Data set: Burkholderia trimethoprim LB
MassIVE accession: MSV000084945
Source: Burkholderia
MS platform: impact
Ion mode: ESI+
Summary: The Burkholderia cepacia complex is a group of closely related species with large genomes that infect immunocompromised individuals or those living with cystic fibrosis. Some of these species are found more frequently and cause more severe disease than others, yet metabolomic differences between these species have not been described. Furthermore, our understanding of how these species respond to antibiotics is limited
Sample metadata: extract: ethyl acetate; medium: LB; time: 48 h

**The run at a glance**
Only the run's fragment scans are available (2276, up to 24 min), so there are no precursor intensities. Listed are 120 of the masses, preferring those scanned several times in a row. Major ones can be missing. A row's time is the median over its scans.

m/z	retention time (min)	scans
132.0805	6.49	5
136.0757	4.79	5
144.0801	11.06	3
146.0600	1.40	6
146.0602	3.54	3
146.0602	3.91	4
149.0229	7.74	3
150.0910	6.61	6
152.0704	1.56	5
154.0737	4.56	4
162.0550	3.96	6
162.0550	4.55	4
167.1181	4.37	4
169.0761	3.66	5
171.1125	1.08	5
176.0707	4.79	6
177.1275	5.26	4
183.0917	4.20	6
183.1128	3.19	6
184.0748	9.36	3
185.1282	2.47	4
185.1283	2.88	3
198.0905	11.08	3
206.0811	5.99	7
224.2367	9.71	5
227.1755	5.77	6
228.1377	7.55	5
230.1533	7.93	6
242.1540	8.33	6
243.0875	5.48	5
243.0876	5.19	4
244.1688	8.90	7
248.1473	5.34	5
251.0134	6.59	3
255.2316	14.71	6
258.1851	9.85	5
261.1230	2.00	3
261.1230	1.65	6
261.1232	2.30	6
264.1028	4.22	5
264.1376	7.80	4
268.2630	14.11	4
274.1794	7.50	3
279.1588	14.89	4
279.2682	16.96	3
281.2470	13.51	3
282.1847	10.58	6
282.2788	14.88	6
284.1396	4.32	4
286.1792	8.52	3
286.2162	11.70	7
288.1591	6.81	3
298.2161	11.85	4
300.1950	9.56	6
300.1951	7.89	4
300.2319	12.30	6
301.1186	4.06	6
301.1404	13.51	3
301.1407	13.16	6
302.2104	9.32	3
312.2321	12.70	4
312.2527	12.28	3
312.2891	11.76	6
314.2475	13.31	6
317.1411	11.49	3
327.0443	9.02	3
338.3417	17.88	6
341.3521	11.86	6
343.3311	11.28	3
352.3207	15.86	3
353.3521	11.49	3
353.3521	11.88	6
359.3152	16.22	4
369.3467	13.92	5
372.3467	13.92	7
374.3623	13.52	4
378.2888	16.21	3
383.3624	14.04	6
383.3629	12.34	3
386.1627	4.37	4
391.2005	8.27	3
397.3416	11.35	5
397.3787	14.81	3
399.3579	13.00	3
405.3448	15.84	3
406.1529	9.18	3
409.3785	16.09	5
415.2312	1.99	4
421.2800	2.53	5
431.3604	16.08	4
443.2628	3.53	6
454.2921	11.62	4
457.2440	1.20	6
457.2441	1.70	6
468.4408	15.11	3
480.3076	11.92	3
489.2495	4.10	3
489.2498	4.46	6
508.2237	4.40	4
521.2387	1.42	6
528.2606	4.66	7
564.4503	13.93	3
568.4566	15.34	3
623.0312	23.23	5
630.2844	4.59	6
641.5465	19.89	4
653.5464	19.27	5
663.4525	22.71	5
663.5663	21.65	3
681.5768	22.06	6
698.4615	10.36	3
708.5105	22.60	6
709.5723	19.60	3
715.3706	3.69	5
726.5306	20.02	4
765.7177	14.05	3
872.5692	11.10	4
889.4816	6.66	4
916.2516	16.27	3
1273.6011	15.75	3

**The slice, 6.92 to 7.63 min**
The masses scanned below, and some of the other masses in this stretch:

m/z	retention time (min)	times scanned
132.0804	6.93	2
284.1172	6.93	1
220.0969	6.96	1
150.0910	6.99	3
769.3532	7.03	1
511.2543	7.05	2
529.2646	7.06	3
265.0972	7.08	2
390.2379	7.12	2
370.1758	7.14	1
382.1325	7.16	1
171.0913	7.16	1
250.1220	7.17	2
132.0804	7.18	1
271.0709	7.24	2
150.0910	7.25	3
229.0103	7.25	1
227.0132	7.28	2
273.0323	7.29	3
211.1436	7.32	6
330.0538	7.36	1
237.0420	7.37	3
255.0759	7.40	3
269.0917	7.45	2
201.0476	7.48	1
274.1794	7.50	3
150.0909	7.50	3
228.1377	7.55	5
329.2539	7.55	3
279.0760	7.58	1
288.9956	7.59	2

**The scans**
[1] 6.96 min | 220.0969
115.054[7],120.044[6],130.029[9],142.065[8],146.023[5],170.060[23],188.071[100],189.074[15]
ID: Ion formula probably C12H14NO3+. Estimated probability 0.84.
Assigned peaks:
- 115.054 C9H7+
- 120.044 C7H6NO+
- 142.065 C10H8N+ loss of C2H6O3
- 170.060 C11H8NO+
- 188.071 C11H10NO2+ loss of CH4O

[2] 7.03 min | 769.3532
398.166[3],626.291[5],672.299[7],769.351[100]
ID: Ion formula probably C39H50N6NaO9+. Estimated probability 0.59.

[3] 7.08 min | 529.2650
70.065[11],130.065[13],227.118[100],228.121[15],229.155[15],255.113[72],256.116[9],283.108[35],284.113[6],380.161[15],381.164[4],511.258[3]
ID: Ion formula C27H37N4O7+; adduct and structure open. Another ion of the same compound would help confirm this. Estimated probability 0.93.
Assigned peaks:
- 70.065 C4H8N+
- 130.065 C9H8N+
- 227.118 C14H15N2O+
- 229.155 C11H21N2O3+
- 255.113 C15H15N2O2+
- 283.108 C16H15N2O3+
- 380.161 C21H22N3O4+

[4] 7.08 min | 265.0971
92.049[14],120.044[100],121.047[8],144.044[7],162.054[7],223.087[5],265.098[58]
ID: Likely formula C16H12N2O2 ([M+H]+, ion C16H13N2O2+). Estimated probability 0.96.
Assigned peaks:
- 92.049 C6H6N+
- 120.044 C7H6NO+
- 144.044 C9H6NO+
- 162.054 C9H8NO2+
- 223.087 C14H11N2O+ loss of C2H2O
- 265.098 precursor

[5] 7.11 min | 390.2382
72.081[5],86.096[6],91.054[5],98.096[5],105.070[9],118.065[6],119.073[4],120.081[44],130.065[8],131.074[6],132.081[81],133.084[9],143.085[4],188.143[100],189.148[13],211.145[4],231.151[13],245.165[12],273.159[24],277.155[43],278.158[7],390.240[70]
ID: Ion formula probably C21H32N3O4+. Estimated probability 0.78.
Assigned peaks:
- 72.081 C4H10N+
- 86.096 C5H12N+
- 91.054 C7H7+
- 98.096 C6H12N+
- 105.070 C8H9+
- 118.065 C8H8N+
- 120.081 C8H10N+
- 130.065 C9H8N+
- 132.081 C9H10N+
- 143.085 C11H11+
- 188.143 C13H18N+
- 245.165 C15H21N2O+
- 273.159 C16H21N2O2+
- 277.155 C15H21N2O3+
- 390.240 precursor

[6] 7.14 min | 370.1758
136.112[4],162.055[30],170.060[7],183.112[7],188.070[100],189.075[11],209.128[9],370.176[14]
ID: Ion formula C20H24N3O4+; adduct and structure open. Estimated probability 0.91.
Assigned peaks:
- 136.112 C9H14N+
- 162.055 C9H8NO2+
- 170.060 C11H8NO+
- 183.112 C9H15N2O2+
- 188.070 C11H10NO2+
- 209.128 C11H17N2O2+
- 370.176 precursor

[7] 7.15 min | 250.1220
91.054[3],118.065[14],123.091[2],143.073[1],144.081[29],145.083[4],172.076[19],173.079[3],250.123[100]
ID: Likely formula C17H15NO ([M+H]+, ion C17H16NO+). Estimated probability 0.89.
Assigned peaks:
- 91.054 C7H7+
- 118.065 C8H8N+
- 144.081 C10H10N+
- 172.076 C11H10NO+ loss of C6H6
- 250.123 precursor

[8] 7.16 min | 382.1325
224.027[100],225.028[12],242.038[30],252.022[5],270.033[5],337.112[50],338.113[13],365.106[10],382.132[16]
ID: Losses from the precursor: NH3 to 365.106, CH3NO to 337.112.

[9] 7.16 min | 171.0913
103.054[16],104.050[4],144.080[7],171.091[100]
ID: Likely formula C11H10N2 ([M+H]+, ion C11H11N2+). Estimated probability 0.91.
Assigned peaks:
- 103.054 C8H7+ loss of C3H4N2
- 104.050 C7H6N+ loss of C4H5N
- 144.080 C10H10N+ loss of HCN
- 171.091 precursor

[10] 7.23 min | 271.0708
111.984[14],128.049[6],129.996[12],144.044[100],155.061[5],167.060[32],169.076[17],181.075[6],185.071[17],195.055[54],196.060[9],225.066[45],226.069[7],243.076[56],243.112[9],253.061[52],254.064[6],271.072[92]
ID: Likely formula C14H10N2O4 ([M+H]+, ion C14H11N2O4+). Estimated probability 0.97.
Chance of each structure for C14H10N2O4 [M+H]+:
- O=C(O)c1cc2c([nH]c3ccccc32)c(C(=O)CO)n1 (in silico) 15%
- something else 85%
Assigned peaks:
- 128.049 C9H6N+
- 144.044 C9H6NO+
- 155.061 C10H7N2+
- 167.060 C11H7N2+
- 169.076 C11H9N2+
- 185.071 C11H9N2O+ loss of C3H2O3
- 195.055 C12H7N2O+ loss of C2H4O3
- 225.066 C13H9N2O2+ loss of CH2O2
- 243.076 C13H11N2O3+ loss of CO
- 253.061 C14H9N2O3+ loss of H2O
- 271.072 precursor

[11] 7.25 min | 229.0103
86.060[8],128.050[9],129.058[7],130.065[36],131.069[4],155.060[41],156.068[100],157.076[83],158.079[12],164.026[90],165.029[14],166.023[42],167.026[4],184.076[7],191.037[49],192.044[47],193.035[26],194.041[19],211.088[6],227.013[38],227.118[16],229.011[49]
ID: Ion formula C10H9Cl2N2+; adduct and structure open. The selected precursor is its M+2 isotope peak. Estimated probability 0.98.

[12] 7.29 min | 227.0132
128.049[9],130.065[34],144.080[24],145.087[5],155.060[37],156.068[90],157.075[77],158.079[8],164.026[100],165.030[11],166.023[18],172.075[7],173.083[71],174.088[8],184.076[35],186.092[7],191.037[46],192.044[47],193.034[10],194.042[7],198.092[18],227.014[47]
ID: Losses from the precursor: HCl to 191.037. Tentative formulas, best first: C10H9Cl2N2+, score 0.95. If right, neutral C10H8Cl2N2, [M+H]+. Under C10H9Cl2N2+: fragment formulas: 191.037 C10H8ClN2+, 164.026 C9H7ClN+, 157.075 C10H9N2+, 130.065 C9H8N+, 128.049 C9H6N+.

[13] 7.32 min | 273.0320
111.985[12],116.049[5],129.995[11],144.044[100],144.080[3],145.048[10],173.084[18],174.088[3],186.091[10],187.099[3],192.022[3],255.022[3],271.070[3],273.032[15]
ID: Likely Indolokine A5, O=C(O)c1csc(C(=O)c2c[nH]c3ccccc23)n1 (C13H8N2O3S, [M+H]+). Estimated probability 0.73. Likely class: Indoles and derivatives.
Chance of each structure for C13H8N2O3S [M+H]+:
- Indolokine A5, O=C(O)c1csc(C(=O)c2c[nH]c3ccccc23)n1 73%
- 1H-indole-3-carbonyl 1,3-thiazole-4-carboxylate, O=C(OC(=O)c1c[nH]c2ccccc12)c1cscn1 3%
- something else 24%
Assigned peaks:
- 111.985 C4H2NOS+
- 116.049 C8H6N+ from *c1c[nH]c2ccccc12
- 129.995 C4H4NO2S+ from *c1nc(C(=O)O)cs1
- 144.044 C9H6NO+ from *C(=O)c1c[nH]c2ccccc12
- 273.032 precursor

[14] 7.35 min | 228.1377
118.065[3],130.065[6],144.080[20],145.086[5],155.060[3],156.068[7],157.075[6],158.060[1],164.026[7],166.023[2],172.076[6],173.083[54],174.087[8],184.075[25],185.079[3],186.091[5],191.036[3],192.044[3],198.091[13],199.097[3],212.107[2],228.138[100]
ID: Losses from the precursor: C4H8 to 172.076. Tentative formulas, best first: C15H18NO+, score 0.86. If right, neutral C15H17NO, [M+H]+. Under C15H18NO+: fragment formulas: 198.091 C13H12NO+, 186.091 C12H12NO+, 184.075 C12H10NO+, 172.076 C11H10NO+, 144.080 C10H10N+, 130.065 C9H8N+, 118.065 C8H8N+.

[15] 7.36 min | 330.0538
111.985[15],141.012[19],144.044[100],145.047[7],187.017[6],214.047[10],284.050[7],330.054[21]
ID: Likely Indolokine A3, O=C(O)CNC(=O)c1csc(C(=O)c2c[nH]c3ccccc23)n1 (C15H11N3O4S, [M+H]+). Estimated probability 0.79.
Chance of each structure for C15H11N3O4S [M+H]+:
- Indolokine A3, O=C(O)CNC(=O)c1csc(C(=O)c2c[nH]c3ccccc23)n1 79%
- something else 21%
Assigned peaks:
- 111.985 C4H2NOS+
- 141.012 C5H5N2OS+
- 144.044 C9H6NO+ from *C(=O)c1c[nH]c2ccccc12
- 330.054 precursor

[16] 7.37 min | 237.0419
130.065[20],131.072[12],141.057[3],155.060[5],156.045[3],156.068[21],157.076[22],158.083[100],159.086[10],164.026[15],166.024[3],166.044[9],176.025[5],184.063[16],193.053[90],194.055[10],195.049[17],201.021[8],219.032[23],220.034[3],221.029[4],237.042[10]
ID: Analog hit: 8-Chlro-1-tetrahydronorharmanone | O=C1NCCc2c1[nH]c1c(Cl)cccc21 | [M+H]+ | delta +15.9949 | +O. Formula C11H9ClN2O2, [M+H]+. The formula is firmer than the structure.
Assigned peaks:
- 130.065 C9H8N+
- 131.072 C9H9N+•
- 156.045 C10H6NO+ loss of CH4ClNO
- 156.068 C10H8N2+•
- 157.076 C10H9N2+ loss of CHClO2
- 158.083 C10H10N2+•
- 164.026 C9H7ClN+ loss of C2H3NO2
- 176.025 C10H7ClN+ loss of CH3NO2
- 193.053 C10H10ClN2+ loss of CO2
- 219.032 C11H8ClN2O+ loss of H2O
- 237.042 precursor

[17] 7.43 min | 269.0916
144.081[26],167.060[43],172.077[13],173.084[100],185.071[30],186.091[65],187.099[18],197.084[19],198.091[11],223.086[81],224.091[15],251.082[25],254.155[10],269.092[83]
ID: [M+H]+ of C15H12N2O3; a weak lead is 4-oxo-4-(9H-pyrido[3,4-b]indol-1-yl)butanoic acid, O=C(O)CCC(=O)c1nccc2c1[nH]c1ccccc12 or something close to it. Estimated probability 0.52.
Chance of each structure for C15H12N2O3 [M+H]+:
- 4-oxo-4-(9H-pyrido[3,4-b]indol-1-yl)butanoic acid, O=C(O)CCC(=O)c1nccc2c1[nH]c1ccccc12 41%
- CCC(=O)c1ncc(C(=O)O)c2c1[nH]c1ccccc12 (in silico) 3%
- something else 56%
Assigned peaks:
- 144.081 C10H10N+
- 167.060 C11H7N2+
- 173.084 C11H11NO+•
- 185.071 C11H9N2O+ loss of C4H4O2
- 186.091 C12H12NO+ loss of C3HNO2
- 187.099 C12H13NO+•
- 197.084 C13H11NO+•
- 198.091 C13H12NO+ loss of C2HNO2
- 223.086 C14H11N2O+ loss of CH2O2
- 251.082 C15H11N2O2+ loss of H2O
- 269.092 precursor

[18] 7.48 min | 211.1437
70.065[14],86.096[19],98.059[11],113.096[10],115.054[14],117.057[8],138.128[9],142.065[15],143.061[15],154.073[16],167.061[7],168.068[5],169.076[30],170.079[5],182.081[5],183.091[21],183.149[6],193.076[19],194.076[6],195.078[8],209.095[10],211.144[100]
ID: Ion formula C11H19N2O2+; adduct and structure open.

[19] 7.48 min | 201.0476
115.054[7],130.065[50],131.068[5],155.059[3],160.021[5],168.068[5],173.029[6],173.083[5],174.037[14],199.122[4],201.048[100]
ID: Likely formula C11H8N2S ([M+H]+, ion C11H9N2S+). Estimated probability 0.98.
Chance of each structure for C11H8N2S [M+H]+:
- 5-(1H-indol-3-yl)-1,3-thiazole, c1ccc2c(-c3cncs3)c[nH]c2c1 12%
- 5-(1H-indol-2-yl)-1,3-thiazole, c1ccc2[nH]c(-c3cncs3)cc2c1 4%
- something else 84%
Assigned peaks:
- 115.054 C9H7+ loss of C2H2N2S
- 130.065 C9H8N+ loss of C2HNS
- 155.059 C10H7N2+ loss of CH2S
- 160.021 C9H6NS+ loss of C2H3N
- 168.068 C11H8N2+•
- 173.029 C10H7NS+•
- 174.037 C10H8NS+ loss of HCN
- 201.048 precursor

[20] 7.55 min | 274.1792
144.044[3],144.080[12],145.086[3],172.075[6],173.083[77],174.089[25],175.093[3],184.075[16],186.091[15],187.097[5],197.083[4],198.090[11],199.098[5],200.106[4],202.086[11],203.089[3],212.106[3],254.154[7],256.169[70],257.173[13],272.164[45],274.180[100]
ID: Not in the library, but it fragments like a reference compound (CCCCCCCCCc1c(C)c(O)c2ccccc2[n+]1[O-]) offset by -28.0313 = -C2H4. So [M+H]+ of C17H23NO2. The formula is firmer than the structure.
Assigned peaks:
- 144.044 C9H6NO+
- 144.080 C10H10N+
- 172.075 C11H10NO+
- 173.083 C11H11NO+•
- 186.091 C12H12NO+ loss of C5H12O
- 200.106 C13H14NO+ loss of C4H10O
- 202.086 C12H12NO2+ loss of C5H12
- 212.106 C14H14NO+
- 256.169 C17H22NO+ loss of H2O
- 274.180 precursor

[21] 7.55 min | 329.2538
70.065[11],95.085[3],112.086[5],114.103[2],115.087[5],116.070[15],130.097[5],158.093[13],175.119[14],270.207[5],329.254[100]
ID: Likely formula C16H32N4O3 ([M+H]+, ion C16H33N4O3+). Estimated probability 0.98. Likely class: Carboxylic acids and derivatives.
Assigned peaks:
- 70.065 C4H8N+
- 95.085 C7H11+
- 112.086 C5H10N3+
- 114.103 C5H12N3+
- 115.087 C5H11N2O+
- 116.070 C5H10NO2+
- 130.097 C5H12N3O+
- 175.119 C6H15N4O2+
- 270.207 C15H28NO3+ loss of CH5N3
- 329.254 precursor

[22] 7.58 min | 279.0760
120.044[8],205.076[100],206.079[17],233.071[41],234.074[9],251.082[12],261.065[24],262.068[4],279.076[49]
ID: Likely formula C16H10N2O3 ([M+H]+, ion C16H11N2O3+). Estimated probability 0.98.
Chance of each structure for C16H10N2O3 [M+H]+:
- 1-(furan-3-yl)-9H-pyrido[3,4-b]indole-3-carboxylic acid, O=C(O)c1cc2c([nH]c3ccccc32)c(-c2ccoc2)n1 17%
- Dehydroxymethylflazine, O=C(O)c1cc2c([nH]c3ccccc32)c(-c2ccco2)n1 15%
- something else 68%
Assigned peaks:
- 120.044 C7H6NO+
- 205.076 C14H9N2+ loss of C2H2O3
- 233.071 C15H9N2O+ loss of CH2O2
- 251.082 C15H11N2O2+ loss of CO
- 261.065 C16H9N2O2+ loss of H2O
- 279.076 precursor

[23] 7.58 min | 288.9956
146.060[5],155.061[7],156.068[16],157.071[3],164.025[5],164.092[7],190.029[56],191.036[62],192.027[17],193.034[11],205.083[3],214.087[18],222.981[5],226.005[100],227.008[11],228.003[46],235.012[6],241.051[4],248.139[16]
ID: Likely formula C11H10Cl2N2OS ([M+H]+, ion C11H11Cl2N2OS+). Estimated probability 0.73.
Assigned peaks:
- 146.060 C9H8NO+
- 155.061 C10H7N2+
- 156.068 C10H8N2+•
- 164.025 C9H7ClN+
- 190.029 C10H7ClN2+•
- 191.036 C10H8ClN2+ loss of CH3ClOS
- 222.981 C10H5Cl2N2+
- 226.005 C10H8Cl2N2+•

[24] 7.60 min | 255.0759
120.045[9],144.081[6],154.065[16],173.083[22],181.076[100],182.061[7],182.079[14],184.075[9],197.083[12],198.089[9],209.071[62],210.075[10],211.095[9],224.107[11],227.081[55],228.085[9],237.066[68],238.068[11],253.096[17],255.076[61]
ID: Likely formula C14H10N2O3 ([M+H]+, ion C14H11N2O3+). Estimated probability 0.94.
Chance of each structure for C14H10N2O3 [M+H]+:
- 9H-Pyrido(3,4-b)indole-3-carboxylic acid, 1-acetyl-, CC(=O)c1nc(C(=O)O)cc2c1[nH]c1ccccc12 15%
- O=C(O)c1cc2c([nH]c3ccccc32)c(C=CO)n1 (in silico) 10%
- something else 75%
Assigned peaks:
- 120.045 C7H6NO+
- 154.065 C11H8N+
- 173.083 C11H11NO+•
- 181.076 C12H9N2+ loss of C2H2O3
- 182.061 C12H8NO+ loss of C2H3NO2
- 184.075 C12H10NO+ loss of C2HNO2
- 197.083 C13H11NO+•
- 209.071 C13H9N2O+ loss of CH2O2
- 227.081 C13H11N2O2+ loss of CO
- 237.066 C14H9N2O2+ loss of H2O
- 255.076 precursor

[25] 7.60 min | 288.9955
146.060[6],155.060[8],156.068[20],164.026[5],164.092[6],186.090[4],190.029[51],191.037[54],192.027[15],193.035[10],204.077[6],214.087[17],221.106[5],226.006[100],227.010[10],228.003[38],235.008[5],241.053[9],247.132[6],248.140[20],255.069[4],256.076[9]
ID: Likely formula C11H10Cl2N2OS ([M+H]+, ion C11H11Cl2N2OS+). Estimated probability 0.73.
Assigned peaks:
- 146.060 C9H8NO+
- 155.060 C10H7N2+
- 156.068 C10H8N2+•
- 164.026 C9H7ClN+
- 190.029 C10H7ClN2+•
- 191.037 C10H8ClN2+ loss of CH3ClOS
- 226.006 C10H8Cl2N2+•
- 235.008 C11H8ClN2S+

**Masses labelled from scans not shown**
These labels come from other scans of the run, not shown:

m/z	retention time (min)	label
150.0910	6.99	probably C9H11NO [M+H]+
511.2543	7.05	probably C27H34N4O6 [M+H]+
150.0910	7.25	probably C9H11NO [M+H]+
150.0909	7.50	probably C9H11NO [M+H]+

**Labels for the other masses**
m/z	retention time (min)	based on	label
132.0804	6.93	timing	probably [M+H-H2O]+ of the molecule that gives 150.0910 (C9H11NO)
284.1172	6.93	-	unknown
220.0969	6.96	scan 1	tentatively C12H14NO3+
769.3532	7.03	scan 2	tentatively C39H50N6NaO9+
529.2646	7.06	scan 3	probably C27H37N4O7+
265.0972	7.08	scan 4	probably C16H12N2O2 [M+H]+
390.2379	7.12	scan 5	tentatively C21H32N3O4+
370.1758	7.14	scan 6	C20H24N3O4+
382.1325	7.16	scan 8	unknown
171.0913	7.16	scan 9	probably C11H10N2 [M+H]+
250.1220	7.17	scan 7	probably C17H15NO [M+H]+
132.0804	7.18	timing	probably [M+H-H2O]+ of the molecule that gives 150.0910 (C9H11NO)
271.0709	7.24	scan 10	probably C14H10N2O4 [M+H]+
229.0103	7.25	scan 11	perhaps an isotope peak of C10H9Cl2N2+
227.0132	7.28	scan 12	unknown
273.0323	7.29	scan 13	likely Indolokine A5, C13H8N2O3S [M+H]+
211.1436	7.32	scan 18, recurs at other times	probably C11H19N2O2+ (perhaps background, or a peak's tail)
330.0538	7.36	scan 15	likely Indolokine A3, C15H11N3O4S [M+H]+
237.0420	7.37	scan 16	probably C11H9ClN2O2 [M+H]+
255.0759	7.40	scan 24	probably C14H10N2O3 [M+H]+
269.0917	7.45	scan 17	tentatively 4-oxo-4-(9H-pyrido[3,4-b]indol-1-yl)butanoic acid or an isomer, C15H12N2O3 [M+H]+
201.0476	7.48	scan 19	probably C11H8N2S [M+H]+
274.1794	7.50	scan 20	probably C17H23NO2 [M+H]+
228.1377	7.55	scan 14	unknown
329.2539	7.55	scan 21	probably C16H32N4O3 [M+H]+
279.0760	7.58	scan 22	probably C16H10N2O3 [M+H]+
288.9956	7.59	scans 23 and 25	probably C11H10Cl2N2OS [M+H]+

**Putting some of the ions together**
- At 6.99 min, 2 masses probably come from one molecule, C9H11NO: 150.0910 [M+H]+ and 132.0804 [M+H-H2O]+.
- At 7.25 min, 2 masses probably come from one molecule, C9H11NO: 150.0910 [M+H]+ and 132.0804 [M+H-H2O]+.